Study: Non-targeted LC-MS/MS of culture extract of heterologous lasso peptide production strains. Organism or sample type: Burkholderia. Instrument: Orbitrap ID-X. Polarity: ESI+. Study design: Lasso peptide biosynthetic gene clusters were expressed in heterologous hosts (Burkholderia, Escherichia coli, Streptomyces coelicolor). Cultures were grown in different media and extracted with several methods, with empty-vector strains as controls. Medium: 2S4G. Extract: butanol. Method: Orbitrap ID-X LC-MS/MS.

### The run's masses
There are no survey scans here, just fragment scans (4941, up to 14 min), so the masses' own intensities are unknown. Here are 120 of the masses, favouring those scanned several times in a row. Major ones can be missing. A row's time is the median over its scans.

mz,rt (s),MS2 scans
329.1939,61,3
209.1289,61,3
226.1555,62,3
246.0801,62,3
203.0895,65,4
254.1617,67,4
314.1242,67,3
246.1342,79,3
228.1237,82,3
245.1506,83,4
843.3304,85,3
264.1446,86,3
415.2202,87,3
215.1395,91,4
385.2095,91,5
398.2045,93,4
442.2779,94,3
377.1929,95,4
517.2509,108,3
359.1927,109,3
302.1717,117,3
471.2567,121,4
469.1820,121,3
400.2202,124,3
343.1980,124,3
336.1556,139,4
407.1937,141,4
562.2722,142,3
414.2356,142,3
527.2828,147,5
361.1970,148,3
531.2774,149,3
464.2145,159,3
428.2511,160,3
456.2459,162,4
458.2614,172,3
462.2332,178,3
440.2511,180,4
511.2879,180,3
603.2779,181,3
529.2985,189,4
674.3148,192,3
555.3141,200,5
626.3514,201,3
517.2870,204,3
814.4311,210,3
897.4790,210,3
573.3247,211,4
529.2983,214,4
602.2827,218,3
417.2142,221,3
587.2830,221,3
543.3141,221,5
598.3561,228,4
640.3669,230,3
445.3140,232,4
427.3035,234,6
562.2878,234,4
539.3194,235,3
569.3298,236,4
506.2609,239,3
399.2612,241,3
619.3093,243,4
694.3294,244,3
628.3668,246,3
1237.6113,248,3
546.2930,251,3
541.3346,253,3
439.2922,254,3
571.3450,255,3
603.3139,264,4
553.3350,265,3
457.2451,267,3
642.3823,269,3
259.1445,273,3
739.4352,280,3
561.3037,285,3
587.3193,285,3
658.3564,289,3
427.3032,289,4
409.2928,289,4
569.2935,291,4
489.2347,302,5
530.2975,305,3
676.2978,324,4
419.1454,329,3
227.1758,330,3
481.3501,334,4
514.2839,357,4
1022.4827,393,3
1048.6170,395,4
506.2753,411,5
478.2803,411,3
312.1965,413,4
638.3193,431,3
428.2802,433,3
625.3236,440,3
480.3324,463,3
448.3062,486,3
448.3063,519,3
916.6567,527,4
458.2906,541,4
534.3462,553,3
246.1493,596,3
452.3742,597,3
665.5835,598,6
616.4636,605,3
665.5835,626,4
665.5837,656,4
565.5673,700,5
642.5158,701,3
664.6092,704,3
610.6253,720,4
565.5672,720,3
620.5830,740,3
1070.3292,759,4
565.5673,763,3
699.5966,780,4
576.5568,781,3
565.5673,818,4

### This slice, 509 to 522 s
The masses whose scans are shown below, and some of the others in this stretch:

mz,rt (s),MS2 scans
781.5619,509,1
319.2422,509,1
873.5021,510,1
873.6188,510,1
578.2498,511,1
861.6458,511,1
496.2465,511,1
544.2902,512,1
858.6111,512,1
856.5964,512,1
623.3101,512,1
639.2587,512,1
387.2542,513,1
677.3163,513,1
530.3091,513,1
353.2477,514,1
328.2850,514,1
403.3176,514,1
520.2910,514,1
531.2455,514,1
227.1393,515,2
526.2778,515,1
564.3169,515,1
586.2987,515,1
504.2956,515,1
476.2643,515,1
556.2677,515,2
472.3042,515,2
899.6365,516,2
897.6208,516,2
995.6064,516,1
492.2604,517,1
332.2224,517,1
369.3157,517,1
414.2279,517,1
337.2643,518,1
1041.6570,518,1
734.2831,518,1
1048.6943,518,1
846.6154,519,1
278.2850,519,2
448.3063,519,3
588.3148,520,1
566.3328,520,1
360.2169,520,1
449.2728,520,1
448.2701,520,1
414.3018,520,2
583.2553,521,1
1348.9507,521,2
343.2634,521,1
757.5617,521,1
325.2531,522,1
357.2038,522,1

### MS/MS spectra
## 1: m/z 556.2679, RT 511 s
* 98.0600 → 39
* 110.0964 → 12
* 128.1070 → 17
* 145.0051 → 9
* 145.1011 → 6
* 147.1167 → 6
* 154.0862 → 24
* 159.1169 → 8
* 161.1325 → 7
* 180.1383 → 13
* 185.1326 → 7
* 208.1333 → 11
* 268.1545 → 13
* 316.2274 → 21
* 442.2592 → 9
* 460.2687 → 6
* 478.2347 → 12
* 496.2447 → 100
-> Ion C28H43ClNO8+, likely [M+H]+ of C28H42ClNO8; structure open.
Annotated peaks:
98.0600 C5H8NO+
110.0964 C7H12N+
128.1070 C7H14NO+
145.0051 C6H6ClO2+
145.1011 C11H13+
147.1167 C11H15+
154.0862 C8H12NO2+
159.1169 C12H15+
161.1325 C12H17+
180.1383 C11H18NO+
185.1326 C14H17+
208.1333 C12H18NO2+
268.1545 C14H22NO4+
316.2274 C20H30NO2+
442.2592 C26H36NO5+
460.2687 C26H38NO6+ (loss of C2H5ClO2)
478.2347 C26H37ClNO5+ (loss of C2H6O3)
496.2447 C26H39ClNO6+ (loss of C2H4O2)
Candidates for C28H42ClNO8 [M+H]+, with the chance of each:
0.18 Spliceostatin F, CC(=O)OC(C)C=CC(=O)NC1CC(C)C(CC=C(C)C=CC2CC(O)(CCl)CC(CC(=O)O)O2)OC1C
0.82 other

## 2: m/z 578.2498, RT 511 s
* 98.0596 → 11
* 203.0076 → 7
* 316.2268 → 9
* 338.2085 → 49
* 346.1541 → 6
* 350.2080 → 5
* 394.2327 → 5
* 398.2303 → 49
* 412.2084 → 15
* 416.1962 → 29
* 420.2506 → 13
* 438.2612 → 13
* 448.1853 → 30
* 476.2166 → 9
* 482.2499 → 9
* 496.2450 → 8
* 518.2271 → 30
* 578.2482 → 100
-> Appears at about the same time as scan 1, and the two masses fit one molecule, C28H42ClNO8, as [M+H]+ there and [M+Na]+ here. Tentatively Spliceostatin F, CC(=O)OC(C)C=CC(=O)NC1CC(C)C(CC=C(C)C=CC2CC(O)(CCl)CC(CC(=O)O)O2)OC1C or a related isomer (C28H42ClNO8, [M+Na]+).
Annotated peaks:
98.0596 C5H8NO+
203.0076 C6H9ClNaO4+
316.2268 C20H30NO2+
346.1541 C18H26ClNNaO2+
350.2080 C21H29NNaO2+
416.1962 C22H32ClNNaO3+
438.2612 C25H37NNaO4+
448.1853 C22H32ClNNaO5+
476.2166 C24H36ClNNaO5+
482.2499 C26H37NNaO6+ (loss of C2H5ClO2)
518.2271 C26H38ClNNaO6+ (loss of C2H4O2)
578.2482 C28H42ClNNaO8+ precursor
Candidates for C28H42ClNO8 [M+Na]+, with the chance of each:
0.41 Spliceostatin F, CC(=O)OC(C)C=CC(=O)NC1CC(C)C(CC=C(C)C=CC2CC(O)(CCl)CC(CC(=O)O)O2)OC1C
0.59 other

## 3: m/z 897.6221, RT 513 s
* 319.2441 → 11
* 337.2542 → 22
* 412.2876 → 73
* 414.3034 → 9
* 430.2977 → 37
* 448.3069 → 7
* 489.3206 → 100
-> Ion formula C52H85N2O10+; adduct and structure open. Another ion of the same compound would help confirm this.
Annotated peaks:
412.2876 C29H36N2+•
430.2977 C29H38N2O+•
448.3069 C26H42NO5+
489.3206 C29H45O6+

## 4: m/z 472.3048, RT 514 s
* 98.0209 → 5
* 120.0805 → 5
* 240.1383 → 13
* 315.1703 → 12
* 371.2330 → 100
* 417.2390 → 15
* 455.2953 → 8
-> Ion formula C26H43NNaO5+; adduct and structure open. Another ion of the same compound would help confirm this.

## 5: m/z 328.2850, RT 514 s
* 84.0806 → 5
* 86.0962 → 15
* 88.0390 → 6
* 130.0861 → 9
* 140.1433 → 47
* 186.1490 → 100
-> Ion C19H38NO3+, likely [M+H]+ of C19H37NO3; structure open. Class: Carboxylic acids and derivatives.
Annotated peaks:
84.0806 C5H10N+
86.0962 C5H12N+
88.0390 C3H6NO2+
130.0861 C6H12NO2+
140.1433 C9H18N+
186.1490 C10H20NO2+

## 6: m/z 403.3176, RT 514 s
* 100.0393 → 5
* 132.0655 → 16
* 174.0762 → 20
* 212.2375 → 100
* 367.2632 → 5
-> Fragments with one fitting formula: 174.0762 C7H12NO4+, 132.0655 C5H10NO3+. Ranked ion formulas (unconfirmed): C21H43N2O5+, score 0.39. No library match.

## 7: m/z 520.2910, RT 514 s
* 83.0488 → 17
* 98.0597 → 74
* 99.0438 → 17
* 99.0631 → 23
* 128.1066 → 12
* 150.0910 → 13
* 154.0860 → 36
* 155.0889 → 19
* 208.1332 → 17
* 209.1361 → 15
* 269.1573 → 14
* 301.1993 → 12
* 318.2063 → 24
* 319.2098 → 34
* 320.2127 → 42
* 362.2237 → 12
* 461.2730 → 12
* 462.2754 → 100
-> Ion formula C28H42NO8+; adduct and structure open.
Annotated peaks:
83.0488 C5H7O+
98.0597 C5H8NO+
99.0438 C5H7O2+
128.1066 C7H14NO+
150.0910 C9H12NO+
154.0860 C8H12NO2+
208.1332 C12H18NO2+
318.2063 C19H28NO3+
320.2127 C23H28O+•
362.2237 C25H30O2+•

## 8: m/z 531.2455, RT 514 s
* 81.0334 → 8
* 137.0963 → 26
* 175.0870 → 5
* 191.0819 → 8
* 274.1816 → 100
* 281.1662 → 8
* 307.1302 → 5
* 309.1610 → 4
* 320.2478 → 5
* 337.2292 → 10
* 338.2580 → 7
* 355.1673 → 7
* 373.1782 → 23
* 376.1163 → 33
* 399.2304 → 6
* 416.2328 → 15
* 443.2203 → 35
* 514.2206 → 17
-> Fragments with one fitting formula: 137.0963 C9H13O+, 81.0334 C5H5O+. Formula: undetermined. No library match.

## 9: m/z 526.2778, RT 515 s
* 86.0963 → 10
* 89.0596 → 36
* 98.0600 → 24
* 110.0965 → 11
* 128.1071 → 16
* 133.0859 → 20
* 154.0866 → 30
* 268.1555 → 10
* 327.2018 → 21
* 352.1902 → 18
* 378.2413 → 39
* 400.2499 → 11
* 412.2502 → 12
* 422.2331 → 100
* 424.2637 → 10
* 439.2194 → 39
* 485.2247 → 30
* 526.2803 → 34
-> Ion formula C28H41NNaO7+; adduct and structure open. Another ion of the same compound would help confirm this.
Annotated peaks:
86.0963 C5H12N+
98.0600 C5H8NO+
110.0965 C7H12N+
128.1071 C7H14NO+
154.0866 C8H12NO2+
268.1555 C14H22NO4+
352.1902 C22H26NO3+
378.2413 C23H33NNaO2+
400.2499 C24H34NO4+
422.2331 C26H32NO4+
526.2803 C28H41NNaO7+ precursor

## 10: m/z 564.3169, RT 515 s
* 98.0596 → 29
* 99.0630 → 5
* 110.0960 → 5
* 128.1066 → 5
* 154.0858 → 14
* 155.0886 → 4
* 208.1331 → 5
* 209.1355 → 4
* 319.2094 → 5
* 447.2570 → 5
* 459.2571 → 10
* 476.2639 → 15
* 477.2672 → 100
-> Ion C30H46NO9+, likely [M+H]+ of C30H45NO9; structure open.

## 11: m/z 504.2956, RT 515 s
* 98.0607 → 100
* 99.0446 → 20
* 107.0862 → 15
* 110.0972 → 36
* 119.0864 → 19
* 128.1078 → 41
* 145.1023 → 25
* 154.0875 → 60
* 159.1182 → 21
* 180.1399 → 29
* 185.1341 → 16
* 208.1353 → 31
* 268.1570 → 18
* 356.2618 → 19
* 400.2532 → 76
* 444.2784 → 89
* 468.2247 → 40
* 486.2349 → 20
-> Tentative composition C28H42NO7+. Another ion of the same compound would help confirm this.

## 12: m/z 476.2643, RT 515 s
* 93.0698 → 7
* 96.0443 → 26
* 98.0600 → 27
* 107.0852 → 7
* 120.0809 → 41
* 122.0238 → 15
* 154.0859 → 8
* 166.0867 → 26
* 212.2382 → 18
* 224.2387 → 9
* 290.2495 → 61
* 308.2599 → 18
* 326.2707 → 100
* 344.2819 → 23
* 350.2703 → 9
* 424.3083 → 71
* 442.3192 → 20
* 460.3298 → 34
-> Tentative composition C26H38NO7+.

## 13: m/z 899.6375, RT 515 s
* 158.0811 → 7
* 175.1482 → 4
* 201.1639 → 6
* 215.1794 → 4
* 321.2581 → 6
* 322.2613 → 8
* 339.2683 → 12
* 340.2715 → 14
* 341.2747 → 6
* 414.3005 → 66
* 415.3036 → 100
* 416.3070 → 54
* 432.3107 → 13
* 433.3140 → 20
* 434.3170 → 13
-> Ion formula C52H87N2O10+; adduct and structure open.
Annotated peaks:
158.0811 C7H12NO3+
175.1482 C13H19+
201.1639 C15H21+
215.1794 C16H23+
321.2581 C24H33+
339.2683 C24H35O+
414.3005 C26H40NO3+
416.3070 C30H40O+•
432.3107 C26H42NO4+
434.3170 C30H42O2+•

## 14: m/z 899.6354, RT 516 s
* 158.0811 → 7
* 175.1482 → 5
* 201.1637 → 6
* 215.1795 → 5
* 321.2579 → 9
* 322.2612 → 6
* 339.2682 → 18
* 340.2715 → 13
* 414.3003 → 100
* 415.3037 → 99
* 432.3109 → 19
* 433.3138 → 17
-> Ion formula C52H87N2O10+; adduct and structure open. Class: Steroids and steroid derivatives.
Annotated peaks:
158.0811 C7H12NO3+
175.1482 C13H19+
201.1637 C15H21+
215.1795 C16H23+
321.2579 C24H33+
339.2682 C24H35O+
414.3003 C26H40NO3+
432.3109 C26H42NO4+

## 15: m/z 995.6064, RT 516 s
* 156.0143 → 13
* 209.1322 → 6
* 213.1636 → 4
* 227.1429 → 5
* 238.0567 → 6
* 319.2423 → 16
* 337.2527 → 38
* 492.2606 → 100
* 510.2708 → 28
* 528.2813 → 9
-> Tentative composition C52H87N2O16+.
Annotated peaks:
156.0143 C2H6NO7+
209.1322 C16H17+
213.1636 C16H21+
227.1429 C16H19O+
238.0567 C7H12NO8+
319.2423 C24H31+
337.2527 C24H33O+
492.2606 C26H38NO8+
510.2708 C26H40NO9+

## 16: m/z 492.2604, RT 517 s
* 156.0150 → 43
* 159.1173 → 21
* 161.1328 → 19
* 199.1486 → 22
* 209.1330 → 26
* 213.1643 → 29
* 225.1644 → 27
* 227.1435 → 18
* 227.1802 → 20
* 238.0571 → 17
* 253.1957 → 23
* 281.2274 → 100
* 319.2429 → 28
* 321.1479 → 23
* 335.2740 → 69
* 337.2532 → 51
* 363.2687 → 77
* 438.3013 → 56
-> Fragments with one fitting formula: 161.1328 C12H17+, 159.1173 C12H15+. Ranked ion formulas (unconfirmed): C27H42NO3S2+, score 0.12. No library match.

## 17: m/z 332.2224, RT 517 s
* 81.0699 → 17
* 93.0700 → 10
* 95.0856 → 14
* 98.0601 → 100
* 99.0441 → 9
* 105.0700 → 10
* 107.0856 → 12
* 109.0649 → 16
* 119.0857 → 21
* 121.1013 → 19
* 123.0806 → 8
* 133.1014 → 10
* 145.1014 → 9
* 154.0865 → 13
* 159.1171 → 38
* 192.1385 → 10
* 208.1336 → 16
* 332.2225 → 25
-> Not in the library, but it fragments like 21-hydroxyprogesterone64-85-7 (CC12CCC(=O)C=C1CCC1C2CCC2(C)C(C(=O)CO)CCC12) offset by +0.9952 = +N -CH. Formula C20H29NO3, [M+H]+. The formula is firmer than the structure.
Annotated peaks:
81.0699 C6H9+
93.0700 C7H9+
95.0856 C7H11+
98.0601 C5H8NO+
105.0700 C8H9+
107.0856 C8H11+
109.0649 C7H9O+
119.0857 C9H11+
121.1013 C9H13+
123.0806 C8H11O+
133.1014 C10H13+
145.1014 C11H13+
159.1171 C12H15+
332.2225 C20H30NO3+ precursor

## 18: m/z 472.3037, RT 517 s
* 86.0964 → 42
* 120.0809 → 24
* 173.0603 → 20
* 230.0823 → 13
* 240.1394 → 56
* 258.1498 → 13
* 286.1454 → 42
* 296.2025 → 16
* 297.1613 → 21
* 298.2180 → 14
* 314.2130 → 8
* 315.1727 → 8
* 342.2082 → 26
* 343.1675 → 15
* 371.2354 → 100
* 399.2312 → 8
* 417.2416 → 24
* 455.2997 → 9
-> Likely Glycoursodeoxycholic acid, CC(CCC(=O)NCC(=O)O)C1CCC2C3C(O)CC4CC(O)CCC4(C)C3CCC12C (C26H43NO5, [M+Na]+). Class: Steroids and steroid derivatives. Another ion of the same compound would help confirm this.
Annotated peaks:
86.0964 C5H12N+
120.0809 C8H10N+
173.0603 C11H9O2+
230.0823 C13H12NO3+
240.1394 C16H18NO+
258.1498 C16H20NO2+

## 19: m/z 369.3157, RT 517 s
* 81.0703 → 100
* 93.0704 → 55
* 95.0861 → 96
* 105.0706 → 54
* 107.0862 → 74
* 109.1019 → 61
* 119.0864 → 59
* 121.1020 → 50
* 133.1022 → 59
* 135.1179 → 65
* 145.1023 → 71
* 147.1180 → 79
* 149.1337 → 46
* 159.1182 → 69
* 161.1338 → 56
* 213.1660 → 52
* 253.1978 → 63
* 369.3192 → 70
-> Fragments with one fitting formula: 105.0706 C8H9+, 95.0861 C7H11+, 93.0704 C7H9+, 81.0703 C6H9+. Formula: undetermined. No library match.

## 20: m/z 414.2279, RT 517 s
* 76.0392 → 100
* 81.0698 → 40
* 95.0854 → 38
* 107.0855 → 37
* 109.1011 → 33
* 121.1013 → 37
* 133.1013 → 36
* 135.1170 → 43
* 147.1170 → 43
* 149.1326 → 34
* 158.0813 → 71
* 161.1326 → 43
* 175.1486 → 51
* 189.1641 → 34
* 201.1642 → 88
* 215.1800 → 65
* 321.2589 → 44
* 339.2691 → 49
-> Ranked ion formulas (unconfirmed): C24H32NO5+, score 0.78. If C24H32NO5+: fragment formulas: 215.1800 C16H23+, 201.1642 C15H21+, 189.1641 C14H21+, 175.1486 C13H19+, 161.1326 C12H17+, 158.0813 C7H12NO3+, 149.1326 C11H17+, 147.1170 C11H15+, 135.1170 C10H15+, 133.1013 C10H13+, 121.1013 C9H13+, 109.1011 C8H13+, 107.0855 C8H11+, 95.0854 C7H11+, 81.0698 C6H9+, 76.0392 C2H6NO2+. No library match.

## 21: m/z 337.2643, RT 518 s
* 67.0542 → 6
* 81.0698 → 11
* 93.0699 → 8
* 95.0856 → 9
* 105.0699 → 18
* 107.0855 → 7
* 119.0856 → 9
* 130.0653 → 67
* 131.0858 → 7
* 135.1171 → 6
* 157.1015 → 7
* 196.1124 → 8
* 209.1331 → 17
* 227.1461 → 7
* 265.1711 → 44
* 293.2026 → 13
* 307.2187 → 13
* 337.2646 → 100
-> Tentative composition C23H33N2+.
Annotated peaks:
67.0542 C5H7+
81.0698 C6H9+
93.0699 C7H9+
95.0856 C7H11+
105.0699 C8H9+
107.0855 C8H11+
119.0856 C9H11+
130.0653 C9H8N+
131.0858 C10H11+
135.1171 C10H15+
157.1015 C12H13+
196.1124 C14H14N+
209.1331 C16H17+
337.2646 C23H33N2+ precursor

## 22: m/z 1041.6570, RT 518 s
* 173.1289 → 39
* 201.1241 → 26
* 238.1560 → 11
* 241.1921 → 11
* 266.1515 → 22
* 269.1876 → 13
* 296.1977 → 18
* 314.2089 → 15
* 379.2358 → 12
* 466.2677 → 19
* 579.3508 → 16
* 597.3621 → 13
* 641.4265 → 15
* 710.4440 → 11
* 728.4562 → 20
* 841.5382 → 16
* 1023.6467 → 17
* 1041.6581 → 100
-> Losses from the precursor: H2O to 1023.6467. Fragments with one fitting formula: 173.1289 C8H17N2O2+. Formula: undetermined. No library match.

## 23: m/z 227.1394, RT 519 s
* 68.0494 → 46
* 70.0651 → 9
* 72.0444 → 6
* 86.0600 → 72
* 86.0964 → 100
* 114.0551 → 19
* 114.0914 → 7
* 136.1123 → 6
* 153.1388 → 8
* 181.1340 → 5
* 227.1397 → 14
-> [M+H]+, C11H18N2O3, N12CC(O)CC1C(=O)NC(CC(C)C)C2=O, cyclo(L-Leu-L-4-Hyp) [level 2] Stereochemistry is not determined. Belongs to Carboxylic acids and derivatives.
Annotated peaks:
68.0494 C4H6N+
70.0651 C4H8N+
72.0444 C3H6NO+
86.0600 C4H8NO+
86.0964 C5H12N+
114.0551 C5H8NO2+
114.0914 C6H12NO+
136.1123 C9H14N+ (loss of C2H5NO3)
153.1388 C9H17N2+ (loss of C2H2O3)
181.1340 C10H17N2O+ (loss of CH2O2)
227.1397 C11H19N2O3+ precursor

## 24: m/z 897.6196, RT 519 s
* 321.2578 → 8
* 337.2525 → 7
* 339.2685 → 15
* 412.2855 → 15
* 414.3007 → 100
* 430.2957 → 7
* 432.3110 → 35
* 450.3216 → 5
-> Tentative composition C52H85N2O10+. Another ion of the same compound would help confirm this.
Annotated peaks:
321.2578 C24H33+
337.2525 C24H33O+
339.2685 C24H35O+
412.2855 C26H38NO3+
414.3007 C26H40NO3+
430.2957 C26H40NO4+
432.3110 C26H42NO4+
450.3216 C26H44NO5+

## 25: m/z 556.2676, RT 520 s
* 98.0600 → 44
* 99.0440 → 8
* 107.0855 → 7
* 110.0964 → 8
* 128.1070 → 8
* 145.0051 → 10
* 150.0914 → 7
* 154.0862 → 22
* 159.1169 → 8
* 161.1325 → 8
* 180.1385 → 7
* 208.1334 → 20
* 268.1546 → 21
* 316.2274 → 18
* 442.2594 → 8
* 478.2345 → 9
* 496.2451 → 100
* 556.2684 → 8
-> Comes out with scan 2, and together they fit one molecule, C28H42ClNO8, as [M+Na]+ there and [M+H]+ here. The ion is then C28H43ClNO8+.
Annotated peaks:
98.0600 C5H8NO+
99.0440 C5H7O2+
107.0855 C8H11+
110.0964 C7H12N+
128.1070 C7H14NO+
145.0051 C6H6ClO2+
150.0914 C9H12NO+
154.0862 C8H12NO2+
159.1169 C12H15+
161.1325 C12H17+
180.1385 C11H18NO+
208.1334 C12H18NO2+
268.1546 C14H22NO4+
316.2274 C20H30NO2+
442.2594 C26H36NO5+
478.2345 C26H37ClNO5+ (loss of C2H6O3)
496.2451 C26H39ClNO6+ (loss of C2H4O2)
556.2684 C28H43ClNO8+ precursor
Candidates for C28H42ClNO8 [M+H]+, with the chance of each:
0.18 Spliceostatin F, CC(=O)OC(C)C=CC(=O)NC1CC(C)C(CC=C(C)C=CC2CC(O)(CCl)CC(CC(=O)O)O2)OC1C
0.82 other

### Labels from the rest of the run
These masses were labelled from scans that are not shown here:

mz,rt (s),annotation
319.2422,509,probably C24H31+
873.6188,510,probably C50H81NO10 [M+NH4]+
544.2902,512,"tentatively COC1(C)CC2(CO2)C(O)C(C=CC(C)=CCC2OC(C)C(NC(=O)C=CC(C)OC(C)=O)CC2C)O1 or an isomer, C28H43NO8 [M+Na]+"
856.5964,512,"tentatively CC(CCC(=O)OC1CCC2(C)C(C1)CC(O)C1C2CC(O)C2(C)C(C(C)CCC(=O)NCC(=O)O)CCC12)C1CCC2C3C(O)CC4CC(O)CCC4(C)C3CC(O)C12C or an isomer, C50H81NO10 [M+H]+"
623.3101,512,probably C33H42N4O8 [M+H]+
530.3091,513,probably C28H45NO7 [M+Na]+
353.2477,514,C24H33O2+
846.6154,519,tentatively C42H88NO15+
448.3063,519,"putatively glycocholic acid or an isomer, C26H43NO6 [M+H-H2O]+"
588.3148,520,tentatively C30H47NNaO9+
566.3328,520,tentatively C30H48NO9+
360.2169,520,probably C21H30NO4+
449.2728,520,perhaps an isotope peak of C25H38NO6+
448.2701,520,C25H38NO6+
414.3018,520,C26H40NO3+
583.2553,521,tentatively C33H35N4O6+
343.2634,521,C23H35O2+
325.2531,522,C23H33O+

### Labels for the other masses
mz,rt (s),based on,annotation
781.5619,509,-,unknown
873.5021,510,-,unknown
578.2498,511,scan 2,"tentatively Spliceostatin F or an isomer, C28H42ClNO8 [M+Na]+"
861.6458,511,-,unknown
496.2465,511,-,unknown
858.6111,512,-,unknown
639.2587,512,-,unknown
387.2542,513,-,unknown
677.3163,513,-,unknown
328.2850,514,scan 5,probably C19H37NO3 [M+H]+
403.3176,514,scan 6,unknown
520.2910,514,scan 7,C28H42NO8+
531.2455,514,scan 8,unknown
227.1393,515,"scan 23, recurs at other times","putatively cyclo(L-Leu-L-4-Hyp) or an isomer, C11H18N2O3 [M+H]+ (perhaps background, or a peak's tail)"
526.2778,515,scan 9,probably C28H41NNaO7+
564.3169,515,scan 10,probably C30H45NO9 [M+H]+
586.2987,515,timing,probably [M+Na]+ of the molecule that gives 564.3169 (C30H45NO9)
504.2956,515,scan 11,tentatively C28H42NO7+
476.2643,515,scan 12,tentatively C26H38NO7+
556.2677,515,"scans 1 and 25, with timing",probably [M+H]+ of the molecule that gives 578.2498 (tentatively Spliceostatin F or an isomer)
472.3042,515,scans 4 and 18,"likely Glycoursodeoxycholic acid, C26H43NO5 [M+Na]+"
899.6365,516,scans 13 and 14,C52H87N2O10+
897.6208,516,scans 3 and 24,probably C52H85N2O10+
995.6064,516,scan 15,tentatively C52H87N2O16+
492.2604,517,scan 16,unknown
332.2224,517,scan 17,probably C20H29NO3 [M+H]+
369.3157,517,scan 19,unknown
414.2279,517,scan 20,unknown
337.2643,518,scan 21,tentatively C23H33N2+
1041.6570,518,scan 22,unknown
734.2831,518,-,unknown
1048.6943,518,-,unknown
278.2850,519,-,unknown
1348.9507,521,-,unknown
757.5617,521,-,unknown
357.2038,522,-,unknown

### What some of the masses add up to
- At 511 s, 2 masses probably come from one molecule, tentatively Spliceostatin F or an isomer (C28H42ClNO8): 578.2498 [M+Na]+ and 556.2677 [M+H]+.
- At 515 s, 2 masses probably come from one molecule, C30H45NO9: 564.3169 [M+H]+ and 586.2987 [M+Na]+.